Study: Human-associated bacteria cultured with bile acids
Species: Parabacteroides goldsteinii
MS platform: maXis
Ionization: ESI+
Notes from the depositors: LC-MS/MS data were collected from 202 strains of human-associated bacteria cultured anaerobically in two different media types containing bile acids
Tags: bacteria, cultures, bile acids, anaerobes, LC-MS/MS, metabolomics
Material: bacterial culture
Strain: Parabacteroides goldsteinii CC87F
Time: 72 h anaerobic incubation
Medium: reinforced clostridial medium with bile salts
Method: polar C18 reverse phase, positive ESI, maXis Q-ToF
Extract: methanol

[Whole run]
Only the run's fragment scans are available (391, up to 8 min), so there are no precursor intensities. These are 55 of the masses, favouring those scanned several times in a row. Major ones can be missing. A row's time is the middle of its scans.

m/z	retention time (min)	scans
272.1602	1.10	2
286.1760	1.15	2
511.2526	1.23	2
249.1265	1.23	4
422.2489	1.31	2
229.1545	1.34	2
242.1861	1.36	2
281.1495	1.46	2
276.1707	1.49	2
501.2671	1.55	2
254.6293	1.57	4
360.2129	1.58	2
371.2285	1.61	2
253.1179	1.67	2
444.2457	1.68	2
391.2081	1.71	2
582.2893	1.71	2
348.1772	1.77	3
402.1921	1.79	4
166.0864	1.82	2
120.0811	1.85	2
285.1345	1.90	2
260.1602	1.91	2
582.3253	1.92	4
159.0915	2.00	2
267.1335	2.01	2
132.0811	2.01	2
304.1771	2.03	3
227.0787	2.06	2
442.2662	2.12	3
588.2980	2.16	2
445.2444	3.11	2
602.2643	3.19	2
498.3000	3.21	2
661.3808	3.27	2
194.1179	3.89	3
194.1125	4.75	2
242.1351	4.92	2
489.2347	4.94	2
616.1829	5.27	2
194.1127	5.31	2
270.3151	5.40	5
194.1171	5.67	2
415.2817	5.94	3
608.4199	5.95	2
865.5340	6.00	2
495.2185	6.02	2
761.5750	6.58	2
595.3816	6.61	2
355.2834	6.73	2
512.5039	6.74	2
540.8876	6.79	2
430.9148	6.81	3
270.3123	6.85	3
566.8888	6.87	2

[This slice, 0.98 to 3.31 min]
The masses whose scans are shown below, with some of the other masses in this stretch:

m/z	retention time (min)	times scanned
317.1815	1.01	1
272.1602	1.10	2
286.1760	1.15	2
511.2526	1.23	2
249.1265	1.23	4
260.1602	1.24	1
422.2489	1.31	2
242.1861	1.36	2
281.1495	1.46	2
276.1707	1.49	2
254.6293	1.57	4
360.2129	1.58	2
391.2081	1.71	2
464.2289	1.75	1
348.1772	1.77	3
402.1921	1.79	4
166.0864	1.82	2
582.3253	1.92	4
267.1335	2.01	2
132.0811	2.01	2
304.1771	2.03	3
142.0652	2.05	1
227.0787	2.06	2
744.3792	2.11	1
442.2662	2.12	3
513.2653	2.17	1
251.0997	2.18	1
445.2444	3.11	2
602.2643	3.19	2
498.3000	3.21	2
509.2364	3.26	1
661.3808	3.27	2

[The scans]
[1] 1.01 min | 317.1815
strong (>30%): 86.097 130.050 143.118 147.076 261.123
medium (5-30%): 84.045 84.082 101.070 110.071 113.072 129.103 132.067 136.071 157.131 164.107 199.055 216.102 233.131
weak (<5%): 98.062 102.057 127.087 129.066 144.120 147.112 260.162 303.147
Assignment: Likely formula C13H24N4O5 ([M+H]+, ion C13H25N4O5+). Estimated probability 0.98.
Peaks: 164.107 C10H14NO+ | 147.112 C6H15N2O2+ | 147.076 C5H11N2O3+ | 143.118 C7H15N2O+ | 136.071 C3H10N3O3+ | 130.050 C5H8NO3+ | 129.066 C5H9N2O2+ | 127.087 C6H11N2O+ | 110.071 C5H8N3+ | 101.070 C4H9N2O+ | 86.097 C5H12N+ | 84.045 C4H6NO+

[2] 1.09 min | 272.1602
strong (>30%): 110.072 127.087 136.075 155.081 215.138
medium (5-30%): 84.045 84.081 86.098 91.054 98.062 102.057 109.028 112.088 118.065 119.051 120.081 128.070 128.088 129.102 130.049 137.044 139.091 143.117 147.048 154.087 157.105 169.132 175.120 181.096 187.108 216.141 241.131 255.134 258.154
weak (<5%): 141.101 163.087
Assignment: Composition C12H22N3O4+; not identified further. Estimated probability 0.99.
Peaks: 255.134 C12H19N2O4+ (NH3 lost) | 215.138 C10H19N2O3+ (C2H3NO lost) | 187.108 C8H15N2O3+ (C4H7NO lost) | 163.087 C9H11N2O+ | 155.081 C7H11N2O2+ | 154.087 C8H12NO2+ | 136.075 C8H10NO+ | 129.102 C6H13N2O+ | 128.070 C6H10NO2+ | 127.087 C6H11N2O+ | 120.081 C8H10N+ | 118.065 C8H8N+ | 112.088 C5H10N3+ | 110.072 C5H8N3+ | 109.028 C6H5O2+ | 91.054 C7H7+ | 84.081 C5H10N+
Structure candidates for C12H21N3O4 [M+H]+, most likely first: Gly-Pro-Val, CC(C)C(NC(=O)C1CCCN1C(=O)CN)C(=O)O (0.22) | other (0.78)

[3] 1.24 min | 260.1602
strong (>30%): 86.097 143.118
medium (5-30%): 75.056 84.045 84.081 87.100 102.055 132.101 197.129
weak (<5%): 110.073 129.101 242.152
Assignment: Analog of Gly-Ile (CCC(C)C(NC(=O)CN)C(=O)O); mass difference +71.0371, +C3H5NO. So [M+H]+ of C11H21N3O4. The link is tentative.
Peaks: 197.129 C10H17N2O2+ (CH5NO2 lost) | 143.118 C7H15N2O+ | 132.101 C6H14NO2+ | 129.101 C6H13N2O+ | 102.055 C4H8NO2+ | 86.097 C5H12N+ | 84.081 C5H10N+ | 84.045 C4H6NO+ | 75.056 C2H7N2O+

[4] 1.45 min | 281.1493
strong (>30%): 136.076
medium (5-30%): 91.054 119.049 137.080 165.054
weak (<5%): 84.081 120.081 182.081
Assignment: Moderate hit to Tyrosyl-Valine, CC(C)C(NC(=O)C(N)Cc1ccc(O)cc1)C(=O)O; C14H20N2O4 as [M+H]+. The formula is firmer than the structure. Belongs to Organic acids and derivatives > Carboxylic acids and derivatives.
Peaks: 136.076 C8H10NO+ | 120.081 C8H10N+ | 119.049 C8H7O+ | 91.054 C7H7+ | 84.081 C5H10N+

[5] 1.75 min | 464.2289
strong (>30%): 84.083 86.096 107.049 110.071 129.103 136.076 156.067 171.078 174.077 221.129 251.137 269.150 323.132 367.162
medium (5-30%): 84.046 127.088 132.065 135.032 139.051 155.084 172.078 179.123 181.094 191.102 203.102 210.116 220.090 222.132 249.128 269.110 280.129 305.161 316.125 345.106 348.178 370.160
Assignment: Tentative composition C25H30N5O4+. Estimated probability 0.53.
Peaks: 367.162 C19H21N5O3+• | 348.178 C17H24N4O4+• | 323.132 C23H17NO+• | 305.161 C15H21N4O3+ | 280.129 C13H18N3O4+ | 269.150 C13H21N2O4+ | 249.128 C18H17O+ | 221.129 C12H17N2O2+ | 210.116 C14H14N2+• | 203.102 C8H15N2O4+ | 191.102 C7H15N2O4+ | 171.078 C10H9N3+• | 139.051 C6H7N2O2+ | 136.076 C8H10NO+ | 135.032 C7H5NO2+• | 132.065 C5H10NO3+ | 110.071 C5H8N3+ | 107.049 C7H7O+ | 86.096 C5H12N+

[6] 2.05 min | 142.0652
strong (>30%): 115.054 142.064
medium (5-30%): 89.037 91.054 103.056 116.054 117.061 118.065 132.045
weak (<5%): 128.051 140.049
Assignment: Composition C10H8N+; not identified further. Estimated probability 0.93.
Peaks: 142.064 precursor | 115.054 C9H7+ (HCN lost)

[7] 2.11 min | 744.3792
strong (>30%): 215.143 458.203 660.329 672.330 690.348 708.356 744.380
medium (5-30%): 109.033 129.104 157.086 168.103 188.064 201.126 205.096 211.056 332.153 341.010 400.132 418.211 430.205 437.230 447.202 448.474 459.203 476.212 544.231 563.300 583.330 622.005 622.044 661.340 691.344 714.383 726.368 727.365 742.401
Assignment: Formula C39H47F2N9O4 ([M+H]+), rings plus double bonds: 20. No structure assigned.
Peaks: 744.380 precursor | 726.368 C39H46F2N9O3+ (H2O lost) | 708.356 C39H44F2N9O2+ (2 H2O lost) | 691.344 C35H43F2N9O4+• | 690.348 C39H42F2N9O+ (3 H2O lost) | 672.330 C39H41FN8O2+• | 157.086 C8H13O3+

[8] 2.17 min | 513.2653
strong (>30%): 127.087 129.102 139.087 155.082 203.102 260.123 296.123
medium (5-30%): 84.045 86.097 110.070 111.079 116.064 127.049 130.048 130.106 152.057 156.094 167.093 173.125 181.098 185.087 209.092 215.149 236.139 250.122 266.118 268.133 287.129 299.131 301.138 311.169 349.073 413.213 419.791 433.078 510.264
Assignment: Small ions: 127.087 C6H11N2O+, 84.045 C4H6NO+. Often a marker: 84.045 (glutamate or glutamine fragment); isomers are possible.

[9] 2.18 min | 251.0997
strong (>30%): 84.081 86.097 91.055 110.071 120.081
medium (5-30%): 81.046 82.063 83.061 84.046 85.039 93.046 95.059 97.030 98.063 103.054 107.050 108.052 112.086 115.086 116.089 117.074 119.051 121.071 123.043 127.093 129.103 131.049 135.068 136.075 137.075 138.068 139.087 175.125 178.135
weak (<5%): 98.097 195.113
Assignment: Tentative composition C10H16N2NaO4+. Another ion of the same compound would help confirm this. Estimated probability 0.88.
Peaks: 139.087 C7H11N2O+ | 136.075 C8H10NO+ | 131.049 C9H7O+ | 129.103 C6H13N2O+ | 120.081 C8H10N+ | 115.086 C5H11N2O+ | 107.050 C7H7O+ | 103.054 C8H7+ | 98.097 C6H12N+ | 95.059 C5H7N2+ | 86.097 C5H12N+ | 85.039 C3H5N2O+ | 84.081 C5H10N+ | 83.061 C4H7N2+ | 82.063 C3H9NNa+

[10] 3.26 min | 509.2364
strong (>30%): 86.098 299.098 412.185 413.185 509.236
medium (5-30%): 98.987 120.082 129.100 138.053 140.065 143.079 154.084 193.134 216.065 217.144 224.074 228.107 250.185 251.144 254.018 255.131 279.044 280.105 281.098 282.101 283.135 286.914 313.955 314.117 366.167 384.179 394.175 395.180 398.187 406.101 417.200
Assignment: Tentative composition C25H34N4NaO6+. Another ion of the same compound would help confirm this. Estimated probability 0.77.
Peaks: 509.236 precursor | 281.098 C10H16N3NaO5+• | 280.105 C14H15N3NaO2+ | 251.144 C18H19O+ | 216.065 C12H10NO3+ | 193.134 C11H17N2O+ | 154.084 C6H13NNaO2+ | 143.079 C4H12N2NaO2+ | 138.053 C5H9NNaO2+

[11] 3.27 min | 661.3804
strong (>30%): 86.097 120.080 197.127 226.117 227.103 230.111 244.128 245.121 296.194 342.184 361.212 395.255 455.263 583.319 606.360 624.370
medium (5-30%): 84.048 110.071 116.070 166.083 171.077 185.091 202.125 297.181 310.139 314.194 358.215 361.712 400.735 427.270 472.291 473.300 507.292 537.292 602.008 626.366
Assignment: Small ions: 120.080 C8H10N+, 116.070 C5H10NO2+, 110.071 C5H8N3+, 86.097 C5H12N+. Often a marker: 120.080 (phenylalanine immonium), 110.071 (histidine immonium), 86.097 (leucine or isoleucine immonium); isomers are possible.

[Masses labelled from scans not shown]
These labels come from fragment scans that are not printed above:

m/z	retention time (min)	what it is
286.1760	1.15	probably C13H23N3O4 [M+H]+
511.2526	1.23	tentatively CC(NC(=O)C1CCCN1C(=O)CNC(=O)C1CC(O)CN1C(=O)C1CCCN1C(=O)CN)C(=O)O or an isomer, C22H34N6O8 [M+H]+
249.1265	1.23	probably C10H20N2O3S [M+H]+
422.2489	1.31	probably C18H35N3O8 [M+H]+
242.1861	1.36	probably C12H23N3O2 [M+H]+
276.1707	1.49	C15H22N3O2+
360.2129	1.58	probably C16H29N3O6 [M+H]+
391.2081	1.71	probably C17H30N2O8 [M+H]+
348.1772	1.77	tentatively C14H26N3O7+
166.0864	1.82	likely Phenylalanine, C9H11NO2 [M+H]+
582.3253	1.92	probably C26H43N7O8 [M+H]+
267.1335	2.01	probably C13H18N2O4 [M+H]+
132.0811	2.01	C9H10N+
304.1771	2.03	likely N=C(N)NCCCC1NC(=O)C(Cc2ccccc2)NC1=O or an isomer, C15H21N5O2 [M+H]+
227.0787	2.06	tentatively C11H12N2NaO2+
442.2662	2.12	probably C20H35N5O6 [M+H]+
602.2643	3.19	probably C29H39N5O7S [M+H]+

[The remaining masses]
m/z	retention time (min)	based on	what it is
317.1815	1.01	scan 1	probably C13H24N4O5 [M+H]+
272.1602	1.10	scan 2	C12H22N3O4+
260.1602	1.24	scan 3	probably C11H21N3O4 [M+H]+
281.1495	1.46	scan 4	tentatively Tyrosyl-Valine or an isomer, C14H20N2O4 [M+H]+
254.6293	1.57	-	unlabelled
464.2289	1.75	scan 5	tentatively C25H30N5O4+
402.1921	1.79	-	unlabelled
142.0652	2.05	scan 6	C10H8N+
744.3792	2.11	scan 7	probably C39H47F2N9O4 [M+H]+
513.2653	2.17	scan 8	unlabelled
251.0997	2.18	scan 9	tentatively C10H16N2NaO4+
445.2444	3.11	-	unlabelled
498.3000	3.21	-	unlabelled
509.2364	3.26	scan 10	tentatively C25H34N4NaO6+
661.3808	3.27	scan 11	unlabelled